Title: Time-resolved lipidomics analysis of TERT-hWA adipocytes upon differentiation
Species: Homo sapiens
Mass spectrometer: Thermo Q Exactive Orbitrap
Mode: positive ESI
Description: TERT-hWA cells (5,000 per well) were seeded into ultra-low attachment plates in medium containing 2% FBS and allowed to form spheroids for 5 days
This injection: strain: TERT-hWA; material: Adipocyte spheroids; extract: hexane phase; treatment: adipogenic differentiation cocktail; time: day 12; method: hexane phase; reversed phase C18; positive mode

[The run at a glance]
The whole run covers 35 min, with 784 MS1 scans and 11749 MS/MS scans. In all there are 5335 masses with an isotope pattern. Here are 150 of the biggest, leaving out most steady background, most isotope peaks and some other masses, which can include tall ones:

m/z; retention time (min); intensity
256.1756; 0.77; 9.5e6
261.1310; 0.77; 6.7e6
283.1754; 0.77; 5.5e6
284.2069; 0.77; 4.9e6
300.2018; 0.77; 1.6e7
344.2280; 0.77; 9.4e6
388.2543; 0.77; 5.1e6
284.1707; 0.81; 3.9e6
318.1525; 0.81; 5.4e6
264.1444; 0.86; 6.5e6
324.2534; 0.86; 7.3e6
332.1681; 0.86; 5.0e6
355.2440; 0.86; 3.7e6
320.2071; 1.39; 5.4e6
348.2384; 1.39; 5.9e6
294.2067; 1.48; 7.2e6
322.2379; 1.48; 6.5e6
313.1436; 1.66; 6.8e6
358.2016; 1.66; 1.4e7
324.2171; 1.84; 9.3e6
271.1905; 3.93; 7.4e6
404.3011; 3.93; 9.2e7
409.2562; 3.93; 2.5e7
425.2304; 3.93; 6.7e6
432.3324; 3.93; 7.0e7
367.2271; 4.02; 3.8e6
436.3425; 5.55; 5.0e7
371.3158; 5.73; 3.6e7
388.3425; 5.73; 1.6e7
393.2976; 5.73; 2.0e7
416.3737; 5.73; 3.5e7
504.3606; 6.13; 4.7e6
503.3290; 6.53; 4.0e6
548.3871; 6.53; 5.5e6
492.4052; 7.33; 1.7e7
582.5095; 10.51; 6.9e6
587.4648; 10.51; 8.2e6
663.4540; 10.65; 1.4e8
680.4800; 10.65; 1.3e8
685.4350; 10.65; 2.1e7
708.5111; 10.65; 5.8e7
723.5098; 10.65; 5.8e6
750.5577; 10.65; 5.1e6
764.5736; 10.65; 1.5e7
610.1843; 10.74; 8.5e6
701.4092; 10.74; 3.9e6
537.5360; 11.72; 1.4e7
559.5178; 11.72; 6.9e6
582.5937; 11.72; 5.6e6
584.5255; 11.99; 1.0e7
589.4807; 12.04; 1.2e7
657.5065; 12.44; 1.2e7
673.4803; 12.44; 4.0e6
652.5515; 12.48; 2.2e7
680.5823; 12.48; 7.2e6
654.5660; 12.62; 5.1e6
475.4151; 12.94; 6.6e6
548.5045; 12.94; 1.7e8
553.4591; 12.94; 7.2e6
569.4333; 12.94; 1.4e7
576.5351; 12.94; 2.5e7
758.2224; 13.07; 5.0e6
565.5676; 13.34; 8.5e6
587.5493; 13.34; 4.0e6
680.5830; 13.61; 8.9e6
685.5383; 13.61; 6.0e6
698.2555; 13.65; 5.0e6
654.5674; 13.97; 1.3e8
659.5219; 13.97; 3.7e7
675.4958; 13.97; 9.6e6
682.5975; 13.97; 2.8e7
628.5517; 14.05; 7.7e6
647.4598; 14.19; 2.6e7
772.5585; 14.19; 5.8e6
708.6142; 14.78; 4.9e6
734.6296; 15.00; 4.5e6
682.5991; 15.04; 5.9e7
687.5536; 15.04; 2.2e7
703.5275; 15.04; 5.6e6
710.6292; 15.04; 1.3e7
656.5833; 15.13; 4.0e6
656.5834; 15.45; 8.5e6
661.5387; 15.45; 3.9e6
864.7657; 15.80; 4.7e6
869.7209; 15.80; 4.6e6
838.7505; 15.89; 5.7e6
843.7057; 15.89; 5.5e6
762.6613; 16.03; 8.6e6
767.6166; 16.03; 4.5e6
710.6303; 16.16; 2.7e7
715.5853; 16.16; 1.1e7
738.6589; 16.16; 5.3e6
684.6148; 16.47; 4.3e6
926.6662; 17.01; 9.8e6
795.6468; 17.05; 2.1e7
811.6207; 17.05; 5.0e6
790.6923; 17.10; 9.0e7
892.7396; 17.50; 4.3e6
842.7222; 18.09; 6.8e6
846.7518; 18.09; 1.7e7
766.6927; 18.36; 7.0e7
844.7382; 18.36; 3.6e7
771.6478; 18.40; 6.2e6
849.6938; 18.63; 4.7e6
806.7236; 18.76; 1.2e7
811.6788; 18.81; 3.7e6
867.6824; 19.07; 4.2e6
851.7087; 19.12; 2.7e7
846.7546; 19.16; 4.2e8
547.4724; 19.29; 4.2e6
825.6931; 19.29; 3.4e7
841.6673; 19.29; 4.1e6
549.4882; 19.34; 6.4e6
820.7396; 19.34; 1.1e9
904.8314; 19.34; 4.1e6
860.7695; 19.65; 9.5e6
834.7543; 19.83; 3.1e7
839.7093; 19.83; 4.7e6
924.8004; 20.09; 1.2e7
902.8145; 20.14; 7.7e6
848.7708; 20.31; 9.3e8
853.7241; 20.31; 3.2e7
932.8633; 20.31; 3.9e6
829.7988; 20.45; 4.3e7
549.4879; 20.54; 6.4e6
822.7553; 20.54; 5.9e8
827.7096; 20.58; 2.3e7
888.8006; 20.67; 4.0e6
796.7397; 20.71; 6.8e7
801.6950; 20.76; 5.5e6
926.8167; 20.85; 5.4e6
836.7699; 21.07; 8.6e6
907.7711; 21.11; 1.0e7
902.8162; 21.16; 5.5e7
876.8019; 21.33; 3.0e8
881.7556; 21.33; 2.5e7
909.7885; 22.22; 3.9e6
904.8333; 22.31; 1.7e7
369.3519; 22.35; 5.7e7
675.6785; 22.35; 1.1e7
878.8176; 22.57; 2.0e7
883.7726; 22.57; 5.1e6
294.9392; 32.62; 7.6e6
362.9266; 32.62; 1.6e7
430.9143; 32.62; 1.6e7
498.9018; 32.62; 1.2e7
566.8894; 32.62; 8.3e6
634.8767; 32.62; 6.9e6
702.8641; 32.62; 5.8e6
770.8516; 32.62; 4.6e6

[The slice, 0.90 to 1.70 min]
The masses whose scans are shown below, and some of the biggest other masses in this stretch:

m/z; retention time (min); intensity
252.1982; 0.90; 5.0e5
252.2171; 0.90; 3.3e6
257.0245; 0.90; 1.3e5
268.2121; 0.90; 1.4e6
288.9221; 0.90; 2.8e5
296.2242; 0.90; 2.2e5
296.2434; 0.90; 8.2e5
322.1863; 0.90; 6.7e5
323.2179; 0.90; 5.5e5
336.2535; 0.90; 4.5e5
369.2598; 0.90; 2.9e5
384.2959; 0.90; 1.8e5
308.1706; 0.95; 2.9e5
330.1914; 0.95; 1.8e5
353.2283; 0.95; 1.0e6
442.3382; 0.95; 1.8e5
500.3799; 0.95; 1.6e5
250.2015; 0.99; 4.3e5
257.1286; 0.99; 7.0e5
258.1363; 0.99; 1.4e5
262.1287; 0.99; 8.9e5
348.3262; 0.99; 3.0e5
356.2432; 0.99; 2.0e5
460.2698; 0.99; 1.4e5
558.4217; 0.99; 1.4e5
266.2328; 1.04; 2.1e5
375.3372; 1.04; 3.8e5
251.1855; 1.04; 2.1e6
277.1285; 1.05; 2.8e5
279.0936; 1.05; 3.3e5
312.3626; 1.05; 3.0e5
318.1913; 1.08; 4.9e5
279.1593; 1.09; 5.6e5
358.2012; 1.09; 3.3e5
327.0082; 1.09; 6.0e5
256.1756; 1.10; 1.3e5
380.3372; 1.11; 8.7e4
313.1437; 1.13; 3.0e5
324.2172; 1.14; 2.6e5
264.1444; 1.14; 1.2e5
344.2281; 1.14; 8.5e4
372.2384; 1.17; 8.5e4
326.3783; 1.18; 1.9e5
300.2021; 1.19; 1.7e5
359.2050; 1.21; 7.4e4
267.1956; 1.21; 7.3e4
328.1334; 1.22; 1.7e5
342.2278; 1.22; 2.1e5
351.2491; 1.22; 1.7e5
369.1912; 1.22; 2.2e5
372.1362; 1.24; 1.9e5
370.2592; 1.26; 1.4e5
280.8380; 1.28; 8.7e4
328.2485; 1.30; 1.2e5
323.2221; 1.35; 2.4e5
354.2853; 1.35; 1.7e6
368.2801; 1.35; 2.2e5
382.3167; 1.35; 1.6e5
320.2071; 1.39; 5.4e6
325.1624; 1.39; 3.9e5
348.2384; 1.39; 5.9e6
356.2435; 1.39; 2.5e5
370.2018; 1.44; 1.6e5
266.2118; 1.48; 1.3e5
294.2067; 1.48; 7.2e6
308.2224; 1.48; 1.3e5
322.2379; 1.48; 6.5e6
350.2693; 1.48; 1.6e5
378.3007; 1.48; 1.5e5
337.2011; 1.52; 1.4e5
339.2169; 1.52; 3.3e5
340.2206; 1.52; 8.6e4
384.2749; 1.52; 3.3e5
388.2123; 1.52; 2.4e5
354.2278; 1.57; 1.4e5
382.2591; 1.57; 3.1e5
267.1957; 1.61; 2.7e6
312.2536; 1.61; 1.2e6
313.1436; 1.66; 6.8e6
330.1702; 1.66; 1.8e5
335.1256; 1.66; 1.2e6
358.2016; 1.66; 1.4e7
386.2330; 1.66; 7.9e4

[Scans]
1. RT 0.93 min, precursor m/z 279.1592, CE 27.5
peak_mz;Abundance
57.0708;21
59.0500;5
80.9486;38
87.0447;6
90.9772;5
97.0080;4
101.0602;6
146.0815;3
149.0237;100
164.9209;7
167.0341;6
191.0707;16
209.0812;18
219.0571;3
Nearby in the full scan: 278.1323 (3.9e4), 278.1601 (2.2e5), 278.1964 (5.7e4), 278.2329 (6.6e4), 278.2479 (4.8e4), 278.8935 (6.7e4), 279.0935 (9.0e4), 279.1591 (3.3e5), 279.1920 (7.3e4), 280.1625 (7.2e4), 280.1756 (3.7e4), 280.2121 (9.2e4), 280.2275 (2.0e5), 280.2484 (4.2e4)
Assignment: C16H23O4+; most likely C16H22O4 as [M+H]+. No structure assigned. (p = 0.93). Likely class: Benzene and substituted derivatives.
Chance of each structure for C16H22O4 [M+H]+:
  2-O-pentan-2-yl 1-O-propyl benzene-1,2-dicarboxylate, CCCOC(=O)c1ccccc1C(=O)OC(C)CCC (0.05)
  Dibutyl phthalate, CCCCOC(=O)c1ccccc1C(=O)OCCCC (0.04)
  Diisobutyl phthalate, CC(C)COC(=O)c1ccccc1C(=O)OCC(C)C (0.03)
  not listed (0.88)
Assigned peaks:
  209.0812 C11H13O4+ (C5H10 lost)
  191.0707 C11H11O3+ (C5H12O lost)
  167.0341 C8H7O4+
  149.0237 C8H5O3+
  101.0602 C5H9O2+
  87.0447 C4H7O2+
  59.0500 C3H7O+
  57.0708 C4H9+

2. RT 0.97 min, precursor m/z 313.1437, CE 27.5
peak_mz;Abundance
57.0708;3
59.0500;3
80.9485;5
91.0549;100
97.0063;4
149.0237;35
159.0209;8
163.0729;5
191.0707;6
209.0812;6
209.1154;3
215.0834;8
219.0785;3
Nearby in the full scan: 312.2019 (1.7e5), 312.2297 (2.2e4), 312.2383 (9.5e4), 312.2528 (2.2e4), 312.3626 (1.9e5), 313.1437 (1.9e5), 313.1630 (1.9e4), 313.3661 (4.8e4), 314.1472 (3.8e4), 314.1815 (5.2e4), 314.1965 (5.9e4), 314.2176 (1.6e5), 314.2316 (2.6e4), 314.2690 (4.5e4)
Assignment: [M+H]+ of C19H20O4; probably Benzyl butyl phthalate, CCCCOC(=O)c1ccccc1C(=O)OCc1ccccc1 or a near isomer. (p = 0.82).
Assigned peaks:
  209.0812 C11H13O4+
  191.0707 C11H11O3+
  149.0237 C8H5O3+
  91.0549 C7H7+

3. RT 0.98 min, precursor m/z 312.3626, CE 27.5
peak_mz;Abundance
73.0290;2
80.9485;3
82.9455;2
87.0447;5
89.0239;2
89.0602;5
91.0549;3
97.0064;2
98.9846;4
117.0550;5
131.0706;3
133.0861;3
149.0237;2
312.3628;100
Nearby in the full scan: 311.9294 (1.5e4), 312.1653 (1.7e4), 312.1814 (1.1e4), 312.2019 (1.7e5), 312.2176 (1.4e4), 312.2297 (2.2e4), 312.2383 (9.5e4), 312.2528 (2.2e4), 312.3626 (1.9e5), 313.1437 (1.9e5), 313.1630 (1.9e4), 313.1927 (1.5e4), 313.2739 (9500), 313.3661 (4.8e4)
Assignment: Ion formula probably C21H46N+. This spectrum alone may not be enough to confirm it. The spectrum may be mixed.

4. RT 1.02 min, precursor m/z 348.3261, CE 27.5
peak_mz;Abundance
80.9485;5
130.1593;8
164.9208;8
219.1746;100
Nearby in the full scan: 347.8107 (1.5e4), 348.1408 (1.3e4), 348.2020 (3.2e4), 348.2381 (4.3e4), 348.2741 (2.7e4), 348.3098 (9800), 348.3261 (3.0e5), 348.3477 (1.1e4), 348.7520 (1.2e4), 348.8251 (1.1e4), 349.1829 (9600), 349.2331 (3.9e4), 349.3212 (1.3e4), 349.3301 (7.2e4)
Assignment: Tentative formulas, best first: C23H42NO+, score 0.72. The first would be C23H41NO as [M+H]+. Assuming C23H42NO+: peaks explained: 219.1746 C15H23O+, 130.1593 C8H20N+.

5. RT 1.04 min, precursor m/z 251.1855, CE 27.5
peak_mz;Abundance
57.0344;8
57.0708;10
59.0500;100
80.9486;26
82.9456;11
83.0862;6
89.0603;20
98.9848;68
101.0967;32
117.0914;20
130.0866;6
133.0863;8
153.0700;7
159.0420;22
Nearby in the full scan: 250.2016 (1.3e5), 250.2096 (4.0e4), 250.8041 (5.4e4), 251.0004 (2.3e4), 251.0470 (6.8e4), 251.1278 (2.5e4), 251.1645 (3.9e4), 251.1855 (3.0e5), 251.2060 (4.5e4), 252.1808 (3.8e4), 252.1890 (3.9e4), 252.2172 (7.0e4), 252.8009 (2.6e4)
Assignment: C12H27O5+; most likely C12H26O5 as [M+H]+. No structure assigned. (p = 0.96). Likely class: Organooxygen compounds.
Chance of each structure for C12H26O5 [M+H]+:
  Tetrapropylene glycol, CC(O)COC(C)COC(C)COC(C)CO (0.31)
  1-[2-[2-(2-hydroxypropoxy)propoxy]propoxy]propan-2-ol, CC(O)COCC(C)OCC(C)OCC(C)O (0.06)
  3-[3-[3-(3-hydroxypropoxy)propoxy]propoxy]propan-1-ol, OCCCOCCCOCCCOCCCO (0.05)
  CC(O)COC(C)COCC(C)OCC(C)O (0.03)
  not listed (0.55)
Assigned peaks:
  133.0863 C6H13O3+
  117.0914 C6H13O2+
  101.0967 C6H13O+
  89.0603 C4H9O2+
  83.0862 C6H11+
  59.0500 C3H7O+
  57.0708 C4H9+
  57.0344 C3H5O+

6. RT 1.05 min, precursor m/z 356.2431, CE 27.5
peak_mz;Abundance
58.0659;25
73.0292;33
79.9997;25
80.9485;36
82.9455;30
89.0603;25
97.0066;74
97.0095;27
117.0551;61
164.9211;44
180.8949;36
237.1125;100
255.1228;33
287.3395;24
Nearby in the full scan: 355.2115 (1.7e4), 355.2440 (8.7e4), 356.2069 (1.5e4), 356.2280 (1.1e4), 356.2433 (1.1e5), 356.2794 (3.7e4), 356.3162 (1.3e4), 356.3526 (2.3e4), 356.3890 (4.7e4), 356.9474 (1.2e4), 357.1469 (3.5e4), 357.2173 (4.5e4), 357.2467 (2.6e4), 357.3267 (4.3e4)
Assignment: Ion formula probably C19H34NO5+. A better scan would help confirm this. The spectrum may be mixed.

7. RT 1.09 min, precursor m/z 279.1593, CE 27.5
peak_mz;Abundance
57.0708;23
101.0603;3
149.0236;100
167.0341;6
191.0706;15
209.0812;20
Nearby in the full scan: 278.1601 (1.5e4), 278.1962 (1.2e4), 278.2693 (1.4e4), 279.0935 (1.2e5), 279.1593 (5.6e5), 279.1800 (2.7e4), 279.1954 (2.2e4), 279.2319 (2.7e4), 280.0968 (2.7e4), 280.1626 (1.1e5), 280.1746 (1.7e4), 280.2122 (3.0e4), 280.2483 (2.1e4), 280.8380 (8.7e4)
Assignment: C16H23O4+; most likely C16H22O4 as [M+H]+. No structure assigned. (p = 0.96). Likely class: Benzene and substituted derivatives.
Chance of each structure for C16H22O4 [M+H]+:
  2-O-pentan-2-yl 1-O-propyl benzene-1,2-dicarboxylate, CCCOC(=O)c1ccccc1C(=O)OC(C)CCC (0.06)
  Dibutyl phthalate, CCCCOC(=O)c1ccccc1C(=O)OCCCC (0.04)
  Diisobutyl phthalate, CC(C)COC(=O)c1ccccc1C(=O)OCC(C)C (0.03)
  not listed (0.87)
Assigned peaks:
  209.0812 C11H13O4+ (C5H10 lost)
  191.0706 C11H11O3+ (C5H12O lost)
  167.0341 C8H7O4+
  149.0236 C8H5O3+
  57.0708 C4H9+

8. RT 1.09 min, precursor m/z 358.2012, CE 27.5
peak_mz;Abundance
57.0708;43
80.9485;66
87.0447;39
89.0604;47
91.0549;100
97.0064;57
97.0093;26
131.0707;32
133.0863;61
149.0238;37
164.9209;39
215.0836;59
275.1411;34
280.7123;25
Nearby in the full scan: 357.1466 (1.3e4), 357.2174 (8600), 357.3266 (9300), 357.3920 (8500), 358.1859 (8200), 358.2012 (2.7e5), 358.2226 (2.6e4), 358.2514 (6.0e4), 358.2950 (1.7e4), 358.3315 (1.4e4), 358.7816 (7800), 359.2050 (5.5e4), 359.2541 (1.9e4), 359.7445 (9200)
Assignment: Ion formula probably C21H28NO4+. A better scan would help confirm this. (p = 0.77).
Assigned peaks:
  149.0238 C8H5O3+
  131.0707 C6H11O3+
  91.0549 C7H7+
  87.0447 C4H7O2+
  57.0708 C4H9+

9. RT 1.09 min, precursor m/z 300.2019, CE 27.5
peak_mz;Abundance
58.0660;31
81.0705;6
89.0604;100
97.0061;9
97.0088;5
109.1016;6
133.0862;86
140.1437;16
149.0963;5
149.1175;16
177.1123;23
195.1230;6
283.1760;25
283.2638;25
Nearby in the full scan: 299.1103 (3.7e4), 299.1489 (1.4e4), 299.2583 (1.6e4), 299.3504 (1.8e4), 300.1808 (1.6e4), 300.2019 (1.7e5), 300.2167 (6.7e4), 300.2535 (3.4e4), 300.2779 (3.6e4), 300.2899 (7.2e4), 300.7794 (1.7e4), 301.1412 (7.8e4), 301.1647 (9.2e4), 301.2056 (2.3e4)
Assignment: Composition C12H30NO7+; not identified further. (p = 1.00).
Assigned peaks:
  283.1760 C12H27O7+ (NH3 lost)
  195.1230 C8H19O5+
  149.1175 C7H17O3+
  149.0963 C10H13O+
  133.0862 C6H13O3+
  109.1016 C8H13+
  89.0604 C4H9O2+
  81.0705 C6H9+

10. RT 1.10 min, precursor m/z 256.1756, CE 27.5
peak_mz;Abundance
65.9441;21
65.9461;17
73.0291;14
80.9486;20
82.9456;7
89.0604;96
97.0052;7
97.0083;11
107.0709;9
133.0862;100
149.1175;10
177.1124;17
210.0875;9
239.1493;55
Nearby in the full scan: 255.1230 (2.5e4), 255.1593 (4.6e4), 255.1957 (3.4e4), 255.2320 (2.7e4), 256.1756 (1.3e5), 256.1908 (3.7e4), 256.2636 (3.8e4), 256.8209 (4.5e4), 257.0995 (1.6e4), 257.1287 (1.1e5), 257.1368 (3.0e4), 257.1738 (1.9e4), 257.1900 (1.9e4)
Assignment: [M+NH4]+ of C10H22O6, probably pentaethylene glycol, OCCOCCOCCOCCOCCO. (p = 0.86) The spectrum may be mixed.
Chance of each structure for C10H22O6 [M+NH4]+:
  pentaethylene glycol, OCCOCCOCCOCCOCCO (0.86)
  not listed (0.14)
Assigned peaks:
  239.1493 C10H23O6+ (NH3 lost)
  177.1124 C8H17O4+
  149.1175 C7H17O3+
  133.0862 C6H13O3+
  107.0709 C4H11O3+
  89.0604 C4H9O2+
  73.0291 C3H5O2+

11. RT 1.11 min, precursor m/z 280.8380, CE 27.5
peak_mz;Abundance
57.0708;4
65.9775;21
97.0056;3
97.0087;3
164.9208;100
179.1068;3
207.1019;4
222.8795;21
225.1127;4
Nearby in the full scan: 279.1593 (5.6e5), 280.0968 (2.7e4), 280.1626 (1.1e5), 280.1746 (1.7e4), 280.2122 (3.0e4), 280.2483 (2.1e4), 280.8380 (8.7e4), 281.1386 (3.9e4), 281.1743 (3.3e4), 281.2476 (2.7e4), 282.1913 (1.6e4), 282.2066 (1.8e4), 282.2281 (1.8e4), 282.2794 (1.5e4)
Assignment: Reads as inorganic or metal-containing ion. (p = 0.80) The spectrum may be mixed.

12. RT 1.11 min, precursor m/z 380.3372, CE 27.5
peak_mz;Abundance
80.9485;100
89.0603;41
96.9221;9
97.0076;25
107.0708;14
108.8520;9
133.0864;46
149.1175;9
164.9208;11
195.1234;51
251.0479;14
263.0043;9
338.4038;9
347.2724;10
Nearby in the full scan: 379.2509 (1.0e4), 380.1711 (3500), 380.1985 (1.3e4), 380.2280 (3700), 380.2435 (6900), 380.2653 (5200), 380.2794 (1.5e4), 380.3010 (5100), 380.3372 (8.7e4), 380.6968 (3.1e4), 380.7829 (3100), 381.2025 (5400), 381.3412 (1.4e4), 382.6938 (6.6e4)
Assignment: Composition C20H46NO5+; not identified further. (p = 0.96).
Assigned peaks:
  195.1234 C8H19O5+
  149.1175 C7H17O3+
  107.0708 C4H11O3+

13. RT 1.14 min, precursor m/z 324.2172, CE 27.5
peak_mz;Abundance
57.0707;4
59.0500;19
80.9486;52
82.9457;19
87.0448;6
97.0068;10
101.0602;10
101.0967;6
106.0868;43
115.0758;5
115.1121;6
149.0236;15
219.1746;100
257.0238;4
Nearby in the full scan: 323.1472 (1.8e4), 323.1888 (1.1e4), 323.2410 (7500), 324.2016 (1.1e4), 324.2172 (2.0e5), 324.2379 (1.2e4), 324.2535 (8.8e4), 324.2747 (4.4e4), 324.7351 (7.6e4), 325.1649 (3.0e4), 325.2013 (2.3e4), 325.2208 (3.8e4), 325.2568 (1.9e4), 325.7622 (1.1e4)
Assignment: Ion formula probably C18H30NO4+. (p = 0.57).
Assigned peaks:
  219.1746 C15H23O+
  149.0236 C8H5O3+
  115.1121 C7H15O+
  115.0758 C6H11O2+
  101.0967 C6H13O+
  101.0602 C5H9O2+
  87.0448 C4H7O2+
  59.0500 C3H7O+
  57.0707 C4H9+

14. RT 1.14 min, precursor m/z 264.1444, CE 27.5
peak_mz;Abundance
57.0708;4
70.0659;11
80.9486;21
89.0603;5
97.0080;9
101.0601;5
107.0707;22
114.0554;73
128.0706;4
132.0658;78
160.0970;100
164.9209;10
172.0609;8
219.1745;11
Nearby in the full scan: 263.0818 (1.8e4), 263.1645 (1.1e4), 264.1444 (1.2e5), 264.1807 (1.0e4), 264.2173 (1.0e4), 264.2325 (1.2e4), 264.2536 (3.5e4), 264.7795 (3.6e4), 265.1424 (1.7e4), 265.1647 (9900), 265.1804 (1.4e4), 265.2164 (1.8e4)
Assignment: Ion formula probably C11H22NO6+. (p = 0.86).
Assigned peaks:
  160.0970 C7H14NO3+
  132.0658 C5H10NO3+
  128.0706 C6H10NO2+
  114.0554 C5H8NO2+
  107.0707 C4H11O3+
  101.0601 C5H9O2+
  89.0603 C4H9O2+
  70.0659 C4H8N+
  57.0708 C4H9+

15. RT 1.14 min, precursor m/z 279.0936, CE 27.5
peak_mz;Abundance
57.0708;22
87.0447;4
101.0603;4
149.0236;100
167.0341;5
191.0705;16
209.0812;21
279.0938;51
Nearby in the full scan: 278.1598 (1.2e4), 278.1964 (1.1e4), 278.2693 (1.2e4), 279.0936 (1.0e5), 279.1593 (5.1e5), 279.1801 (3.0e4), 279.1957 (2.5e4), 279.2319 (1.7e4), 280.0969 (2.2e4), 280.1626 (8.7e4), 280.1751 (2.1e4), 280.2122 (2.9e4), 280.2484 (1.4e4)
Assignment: Ion formula probably C18H16OP+. A better scan would help confirm this. Much of the strong signal is not assigned to this ion. The spectrum may be mixed.

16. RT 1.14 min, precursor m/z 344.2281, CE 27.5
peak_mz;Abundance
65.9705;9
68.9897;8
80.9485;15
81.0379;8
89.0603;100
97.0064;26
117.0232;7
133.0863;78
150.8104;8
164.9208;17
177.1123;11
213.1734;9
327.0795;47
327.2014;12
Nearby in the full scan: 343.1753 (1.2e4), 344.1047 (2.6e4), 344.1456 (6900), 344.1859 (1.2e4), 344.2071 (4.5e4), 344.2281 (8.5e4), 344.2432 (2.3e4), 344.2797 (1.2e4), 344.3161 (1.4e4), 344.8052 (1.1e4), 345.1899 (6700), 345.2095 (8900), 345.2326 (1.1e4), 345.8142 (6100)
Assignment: [M+NH4]+ of C14H30O8; best candidate, uncertain: heptaethylene glycol, OCCOCCOCCOCCOCCOCCOCCO. (p = 0.68) The spectrum may be mixed.
Chance of each structure for C14H30O8 [M+NH4]+:
  heptaethylene glycol, OCCOCCOCCOCCOCCOCCOCCO (0.68)
  not listed (0.32)
Assigned peaks:
  177.1123 C8H17O4+
  133.0863 C6H13O3+
  89.0603 C4H9O2+

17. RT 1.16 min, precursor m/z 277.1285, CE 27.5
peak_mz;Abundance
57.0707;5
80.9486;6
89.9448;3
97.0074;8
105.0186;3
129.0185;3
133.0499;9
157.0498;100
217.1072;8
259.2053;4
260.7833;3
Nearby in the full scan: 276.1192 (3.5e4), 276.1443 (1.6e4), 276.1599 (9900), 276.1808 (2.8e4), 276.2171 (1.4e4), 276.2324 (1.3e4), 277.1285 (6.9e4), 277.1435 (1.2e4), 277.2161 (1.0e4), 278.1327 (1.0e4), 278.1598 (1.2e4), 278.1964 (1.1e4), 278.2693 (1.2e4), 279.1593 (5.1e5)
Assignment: [M+H]+ of C12H20O7, probably Triethyl citrate, CCOC(=O)CC(O)(CC(=O)OCC)C(=O)OCC. (p = 0.86).
Chance of each structure for C12H20O7 [M+H]+:
  Triethyl citrate, CCOC(=O)CC(O)(CC(=O)OCC)C(=O)OCC (0.86)
  not listed (0.14)
Assigned peaks:
  217.1072 C10H17O5+ (C2H4O2 lost)
  157.0498 C7H9O4+
  133.0499 C5H9O4+
  57.0707 C4H9+

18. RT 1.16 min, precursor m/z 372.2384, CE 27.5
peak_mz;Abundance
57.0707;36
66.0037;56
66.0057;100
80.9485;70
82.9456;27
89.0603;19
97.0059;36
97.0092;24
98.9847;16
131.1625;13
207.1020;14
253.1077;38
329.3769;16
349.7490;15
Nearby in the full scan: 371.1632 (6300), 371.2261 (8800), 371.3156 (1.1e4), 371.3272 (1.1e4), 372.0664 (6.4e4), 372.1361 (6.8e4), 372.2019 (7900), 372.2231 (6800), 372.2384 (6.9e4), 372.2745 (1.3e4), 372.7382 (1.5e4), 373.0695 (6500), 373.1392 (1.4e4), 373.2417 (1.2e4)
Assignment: By mass alone: 89.0603 C4H9O2+, 57.0707 C4H9+. Commonly read as 89.0603 (polyethylene glycol unit), though other structures fit. The spectrum may be mixed.

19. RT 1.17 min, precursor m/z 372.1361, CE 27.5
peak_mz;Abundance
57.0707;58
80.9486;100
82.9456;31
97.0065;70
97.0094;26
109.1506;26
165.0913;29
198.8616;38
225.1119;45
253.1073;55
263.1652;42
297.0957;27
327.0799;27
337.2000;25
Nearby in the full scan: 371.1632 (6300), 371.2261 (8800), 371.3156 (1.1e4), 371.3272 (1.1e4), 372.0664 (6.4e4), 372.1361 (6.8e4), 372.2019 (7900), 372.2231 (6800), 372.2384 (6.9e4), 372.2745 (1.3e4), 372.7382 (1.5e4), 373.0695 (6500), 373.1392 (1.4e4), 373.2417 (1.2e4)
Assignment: By mass alone: 57.0707 C4H9+. The spectrum may be mixed.

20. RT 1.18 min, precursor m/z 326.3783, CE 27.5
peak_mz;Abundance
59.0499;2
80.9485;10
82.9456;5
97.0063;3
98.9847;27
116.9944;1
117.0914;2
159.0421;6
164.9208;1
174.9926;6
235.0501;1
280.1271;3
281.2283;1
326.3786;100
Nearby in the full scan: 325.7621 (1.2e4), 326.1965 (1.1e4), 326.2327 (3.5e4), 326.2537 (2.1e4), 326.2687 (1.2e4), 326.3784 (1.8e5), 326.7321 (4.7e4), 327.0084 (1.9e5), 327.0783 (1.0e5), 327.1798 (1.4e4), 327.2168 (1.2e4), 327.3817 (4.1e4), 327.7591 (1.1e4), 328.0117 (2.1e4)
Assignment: By mass alone: 117.0914 C6H13O2+, 59.0499 C3H7O+.

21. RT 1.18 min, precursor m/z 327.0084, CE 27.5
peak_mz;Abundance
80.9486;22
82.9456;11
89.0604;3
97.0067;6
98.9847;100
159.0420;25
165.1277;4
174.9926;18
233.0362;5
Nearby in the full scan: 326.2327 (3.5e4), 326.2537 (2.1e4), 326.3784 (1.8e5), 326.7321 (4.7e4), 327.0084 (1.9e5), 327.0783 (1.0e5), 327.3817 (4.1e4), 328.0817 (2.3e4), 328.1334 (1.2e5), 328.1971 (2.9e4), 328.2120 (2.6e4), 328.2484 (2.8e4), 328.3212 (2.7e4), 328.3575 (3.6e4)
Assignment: Ion formula probably C9H19Cl3O4P+. The spectrum may be mixed.

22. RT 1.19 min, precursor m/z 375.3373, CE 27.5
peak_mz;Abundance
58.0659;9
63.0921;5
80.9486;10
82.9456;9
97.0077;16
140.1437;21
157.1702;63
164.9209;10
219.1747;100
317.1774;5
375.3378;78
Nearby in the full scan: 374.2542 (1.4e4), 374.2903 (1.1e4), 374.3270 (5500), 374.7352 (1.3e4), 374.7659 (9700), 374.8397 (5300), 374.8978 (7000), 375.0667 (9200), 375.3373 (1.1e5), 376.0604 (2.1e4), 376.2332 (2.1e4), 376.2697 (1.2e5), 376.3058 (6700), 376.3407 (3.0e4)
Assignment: C24H43N2O+; most likely C24H42N2O as [M+H]+. No structure assigned. (p = 0.98). Likely class: Benzene and substituted derivatives.
Chance of each structure for C24H42N2O [M+H]+:
  CC1(C)CC(NCc2cc(C(C)(C)C)c(O)c(C(C)(C)C)c2)CC(C)(C)N1 (0.48)
  CC1(C)CC(NCc2cc(C(C)(C)C)cc(C(C)(C)C)c2O)CC(C)(C)N1 (0.11)
  not listed (0.41)
Assigned peaks:
  375.3378 precursor
  219.1747 C15H23O+
  157.1702 C9H21N2+
  140.1437 C9H18N+
  58.0659 C3H8N+

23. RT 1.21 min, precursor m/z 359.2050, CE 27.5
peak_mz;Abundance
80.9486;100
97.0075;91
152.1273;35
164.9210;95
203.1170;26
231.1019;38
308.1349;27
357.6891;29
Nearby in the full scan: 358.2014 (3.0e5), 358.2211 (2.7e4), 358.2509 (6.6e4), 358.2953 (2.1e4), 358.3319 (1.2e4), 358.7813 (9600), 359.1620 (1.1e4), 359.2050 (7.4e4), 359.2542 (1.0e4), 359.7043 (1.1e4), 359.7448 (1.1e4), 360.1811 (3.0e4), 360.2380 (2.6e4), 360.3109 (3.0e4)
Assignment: Ion formula probably C21H28NO4+. What was isolated is the M+1 isotope of that ion.

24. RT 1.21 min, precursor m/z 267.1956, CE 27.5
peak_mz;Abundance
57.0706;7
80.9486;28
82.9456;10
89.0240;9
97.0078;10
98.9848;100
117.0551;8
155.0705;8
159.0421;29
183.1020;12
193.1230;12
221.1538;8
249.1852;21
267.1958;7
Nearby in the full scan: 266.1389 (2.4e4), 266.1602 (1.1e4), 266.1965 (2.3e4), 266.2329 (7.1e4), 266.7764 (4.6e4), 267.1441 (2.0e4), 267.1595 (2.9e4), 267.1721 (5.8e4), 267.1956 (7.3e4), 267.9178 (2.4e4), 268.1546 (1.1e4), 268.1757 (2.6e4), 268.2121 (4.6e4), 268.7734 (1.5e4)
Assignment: C16H27O3+; most likely C16H26O3 as [M+H]+. No structure assigned. Much of the strong signal is not assigned to this ion. The spectrum may be mixed.

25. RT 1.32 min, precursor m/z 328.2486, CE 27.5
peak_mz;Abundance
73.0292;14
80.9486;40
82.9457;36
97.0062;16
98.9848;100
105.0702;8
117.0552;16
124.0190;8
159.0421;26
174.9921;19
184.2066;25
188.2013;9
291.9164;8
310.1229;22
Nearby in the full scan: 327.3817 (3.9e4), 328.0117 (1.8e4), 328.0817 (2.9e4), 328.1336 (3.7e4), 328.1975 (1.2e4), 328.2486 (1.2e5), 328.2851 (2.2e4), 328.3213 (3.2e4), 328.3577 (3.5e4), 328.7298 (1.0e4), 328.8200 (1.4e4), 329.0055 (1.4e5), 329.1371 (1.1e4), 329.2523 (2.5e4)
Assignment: Ion formula probably C18H34NO4+. A better scan would help confirm this. The spectrum may be mixed.

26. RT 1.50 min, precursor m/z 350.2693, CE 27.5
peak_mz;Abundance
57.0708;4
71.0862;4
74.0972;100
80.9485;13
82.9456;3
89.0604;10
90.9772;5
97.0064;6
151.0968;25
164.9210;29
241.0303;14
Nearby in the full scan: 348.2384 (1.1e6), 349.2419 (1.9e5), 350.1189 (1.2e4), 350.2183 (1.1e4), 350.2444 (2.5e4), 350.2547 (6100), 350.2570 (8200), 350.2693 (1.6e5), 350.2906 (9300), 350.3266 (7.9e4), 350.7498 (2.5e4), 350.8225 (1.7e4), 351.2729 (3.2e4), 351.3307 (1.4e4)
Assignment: Ion formula probably C21H36NO3+. (p = 0.72) The spectrum may be mixed.
Assigned peaks:
  74.0972 C4H12N+

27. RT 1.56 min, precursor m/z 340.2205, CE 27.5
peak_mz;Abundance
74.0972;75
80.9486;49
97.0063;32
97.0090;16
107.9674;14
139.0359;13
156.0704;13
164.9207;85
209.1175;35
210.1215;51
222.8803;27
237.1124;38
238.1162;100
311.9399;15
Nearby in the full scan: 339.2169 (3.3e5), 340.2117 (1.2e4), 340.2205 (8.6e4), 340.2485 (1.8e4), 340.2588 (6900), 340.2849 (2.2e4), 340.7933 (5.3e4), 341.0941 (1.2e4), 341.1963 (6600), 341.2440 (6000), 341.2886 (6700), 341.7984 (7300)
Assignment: Ion formula probably C19H31O5+. What was isolated is the M+1 isotope of that ion.

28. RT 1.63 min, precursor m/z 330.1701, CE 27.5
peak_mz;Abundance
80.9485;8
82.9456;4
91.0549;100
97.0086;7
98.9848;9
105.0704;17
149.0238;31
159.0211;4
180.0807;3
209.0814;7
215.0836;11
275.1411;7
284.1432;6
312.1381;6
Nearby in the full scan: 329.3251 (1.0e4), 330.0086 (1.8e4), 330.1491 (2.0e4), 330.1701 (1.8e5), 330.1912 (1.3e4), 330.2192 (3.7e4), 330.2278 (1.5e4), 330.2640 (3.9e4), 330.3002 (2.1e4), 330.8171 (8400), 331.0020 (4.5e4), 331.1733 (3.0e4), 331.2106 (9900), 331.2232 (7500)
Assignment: [M+NH4]+ of C19H20O4; probably Benzyl butyl phthalate, CCCCOC(=O)c1ccccc1C(=O)OCc1ccccc1 or a near isomer. (p = 0.79) Likely class: Benzene and substituted derivatives. The spectrum may be mixed.
Assigned peaks:
  209.0814 C11H13O4+
  149.0238 C8H5O3+
  105.0704 C8H9+
  91.0549 C7H7+

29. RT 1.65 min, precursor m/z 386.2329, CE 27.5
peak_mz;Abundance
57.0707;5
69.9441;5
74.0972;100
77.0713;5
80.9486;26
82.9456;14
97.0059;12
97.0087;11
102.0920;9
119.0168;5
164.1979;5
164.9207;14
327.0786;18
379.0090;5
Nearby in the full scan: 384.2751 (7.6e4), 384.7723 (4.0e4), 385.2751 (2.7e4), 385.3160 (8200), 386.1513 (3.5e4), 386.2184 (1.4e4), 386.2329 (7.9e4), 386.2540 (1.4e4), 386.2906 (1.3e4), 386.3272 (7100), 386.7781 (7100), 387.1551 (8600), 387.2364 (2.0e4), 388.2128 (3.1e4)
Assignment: By mass alone: 102.0920 C5H12NO+, 77.0713 C2H9N2O+, 74.0972 C4H12N+. The spectrum may be mixed.

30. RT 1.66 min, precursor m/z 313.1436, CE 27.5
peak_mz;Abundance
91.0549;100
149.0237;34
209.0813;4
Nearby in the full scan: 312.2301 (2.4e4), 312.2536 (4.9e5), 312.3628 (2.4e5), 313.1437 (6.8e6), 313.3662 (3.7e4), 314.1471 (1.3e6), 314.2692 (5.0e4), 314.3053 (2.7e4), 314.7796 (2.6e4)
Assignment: Elutes with scan 28, and the two masses fit one molecule, C19H20O4, as [M+NH4]+ there and [M+H]+ here. [M+H]+ of C19H20O4; probably Benzyl butyl phthalate, CCCCOC(=O)c1ccccc1C(=O)OCc1ccccc1 or a near isomer. (p = 0.83).
Assigned peaks:
  149.0237 C8H5O3+
  91.0549 C7H7+

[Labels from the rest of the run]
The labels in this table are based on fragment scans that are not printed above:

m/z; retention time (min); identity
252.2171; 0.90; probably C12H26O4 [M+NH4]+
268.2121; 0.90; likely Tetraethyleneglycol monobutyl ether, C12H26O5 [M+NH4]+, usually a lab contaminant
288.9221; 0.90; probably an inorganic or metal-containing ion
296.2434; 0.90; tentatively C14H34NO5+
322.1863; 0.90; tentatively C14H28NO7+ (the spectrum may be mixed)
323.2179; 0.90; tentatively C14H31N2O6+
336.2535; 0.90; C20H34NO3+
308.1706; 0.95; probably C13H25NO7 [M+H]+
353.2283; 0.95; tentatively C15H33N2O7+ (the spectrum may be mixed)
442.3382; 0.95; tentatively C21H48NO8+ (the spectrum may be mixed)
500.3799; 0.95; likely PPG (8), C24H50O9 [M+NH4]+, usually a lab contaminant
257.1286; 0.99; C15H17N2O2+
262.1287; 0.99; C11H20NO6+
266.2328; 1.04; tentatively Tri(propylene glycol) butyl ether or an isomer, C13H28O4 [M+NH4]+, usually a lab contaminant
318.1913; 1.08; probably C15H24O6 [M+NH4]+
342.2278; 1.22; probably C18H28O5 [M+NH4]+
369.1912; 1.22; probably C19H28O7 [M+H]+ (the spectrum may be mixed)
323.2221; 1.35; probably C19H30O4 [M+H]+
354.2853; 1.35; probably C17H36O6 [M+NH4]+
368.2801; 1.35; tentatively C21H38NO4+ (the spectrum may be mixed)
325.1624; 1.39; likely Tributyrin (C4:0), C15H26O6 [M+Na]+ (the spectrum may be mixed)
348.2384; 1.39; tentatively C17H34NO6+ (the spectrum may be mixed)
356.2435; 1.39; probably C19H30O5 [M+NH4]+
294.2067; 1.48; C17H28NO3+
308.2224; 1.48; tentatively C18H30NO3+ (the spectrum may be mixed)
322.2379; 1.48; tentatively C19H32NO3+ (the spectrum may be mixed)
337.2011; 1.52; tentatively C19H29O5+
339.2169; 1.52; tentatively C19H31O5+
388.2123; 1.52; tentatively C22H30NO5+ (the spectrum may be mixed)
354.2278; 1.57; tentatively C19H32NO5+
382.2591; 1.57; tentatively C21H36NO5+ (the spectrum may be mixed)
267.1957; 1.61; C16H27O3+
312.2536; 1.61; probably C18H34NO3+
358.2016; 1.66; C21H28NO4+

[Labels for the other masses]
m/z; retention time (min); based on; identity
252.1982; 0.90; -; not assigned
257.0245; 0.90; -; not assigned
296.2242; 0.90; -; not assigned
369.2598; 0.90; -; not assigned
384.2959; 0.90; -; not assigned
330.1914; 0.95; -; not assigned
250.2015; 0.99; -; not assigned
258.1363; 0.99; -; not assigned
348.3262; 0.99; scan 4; not assigned
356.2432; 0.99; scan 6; tentatively C19H34NO5+ (the spectrum may be mixed)
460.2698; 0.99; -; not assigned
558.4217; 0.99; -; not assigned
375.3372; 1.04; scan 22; probably C24H42N2O [M+H]+
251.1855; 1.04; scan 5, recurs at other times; probably C12H26O5 [M+H]+ (perhaps background, or a peak's tail)
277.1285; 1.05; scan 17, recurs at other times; likely Triethyl citrate, C12H20O7 [M+H]+, usually a lab contaminant (perhaps background, or a peak's tail)
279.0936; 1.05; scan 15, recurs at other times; tentatively C18H16OP+ (the spectrum may be mixed) (perhaps background, or a peak's tail)
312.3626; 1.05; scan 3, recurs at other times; tentatively C21H46N+ (the spectrum may be mixed) (perhaps background, or a peak's tail)
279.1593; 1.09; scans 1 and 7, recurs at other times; probably C16H22O4 [M+H]+ (perhaps background, or a peak's tail)
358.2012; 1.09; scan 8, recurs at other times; tentatively C21H28NO4+ (perhaps background, or a peak's tail)
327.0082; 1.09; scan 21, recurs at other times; tentatively C9H19Cl3O4P+ (the spectrum may be mixed) (perhaps background, or a peak's tail)
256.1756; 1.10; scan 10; likely pentaethylene glycol, C10H22O6 [M+NH4]+ (the spectrum may be mixed), usually a lab contaminant
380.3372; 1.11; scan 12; C20H46NO5+
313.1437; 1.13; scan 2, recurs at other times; likely Benzyl butyl phthalate or an isomer, C19H20O4 [M+H]+, usually a lab contaminant (perhaps background, or a peak's tail)
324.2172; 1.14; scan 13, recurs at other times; tentatively C18H30NO4+ (perhaps background, or a peak's tail)
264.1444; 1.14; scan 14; tentatively C11H22NO6+
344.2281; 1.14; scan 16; tentatively heptaethylene glycol, C14H30O8 [M+NH4]+ (the spectrum may be mixed), usually a lab contaminant
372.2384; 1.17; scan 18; not assigned
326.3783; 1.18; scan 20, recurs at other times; not assigned (perhaps background, or a peak's tail)
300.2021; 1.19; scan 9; C12H30NO7+
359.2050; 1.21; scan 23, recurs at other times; perhaps an isotope peak of C21H28NO4+ (perhaps background, or a peak's tail)
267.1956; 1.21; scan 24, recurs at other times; probably C16H26O3 [M+H]+ (the spectrum may be mixed) (perhaps background, or a peak's tail)
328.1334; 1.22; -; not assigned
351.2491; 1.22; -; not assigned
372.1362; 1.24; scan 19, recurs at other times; not assigned (perhaps background, or a peak's tail)
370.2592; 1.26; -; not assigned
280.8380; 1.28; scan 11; probably an inorganic or metal-containing ion
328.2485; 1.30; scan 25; tentatively C18H34NO4+ (the spectrum may be mixed)
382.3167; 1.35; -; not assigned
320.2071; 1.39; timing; probably [M+NH4]+ of the molecule that gives 325.1624 (likely Tributyrin (C4:0))
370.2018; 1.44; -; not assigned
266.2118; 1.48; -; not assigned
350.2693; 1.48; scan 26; tentatively C21H36NO3+ (the spectrum may be mixed)
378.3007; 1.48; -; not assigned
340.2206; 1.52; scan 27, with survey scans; probably an isotope peak of 339.2169
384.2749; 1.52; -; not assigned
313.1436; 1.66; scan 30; likely Benzyl butyl phthalate or an isomer, C19H20O4 [M+H]+, usually a lab contaminant
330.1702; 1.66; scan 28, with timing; probably [M+NH4]+ of the molecule that gives 313.1436 (likely Benzyl butyl phthalate or an isomer), usually a lab contaminant
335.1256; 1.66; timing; probably [M+Na]+ of the molecule that gives 313.1436 (likely Benzyl butyl phthalate or an isomer), usually a lab contaminant
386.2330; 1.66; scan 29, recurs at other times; not assigned (perhaps background, or a peak's tail)

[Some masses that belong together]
- At 1.39 min, 2 masses probably come from one molecule, likely Tributyrin (C4:0) (C15H26O6): 325.1624 [M+Na]+ and 320.2071 [M+NH4]+.
- At 1.66 min, 3 masses probably come from one molecule, likely Benzyl butyl phthalate or an isomer (C19H20O4), usually a lab contaminant: 313.1436 [M+H]+, 335.1256 [M+Na]+ and 330.1702 [M+NH4]+.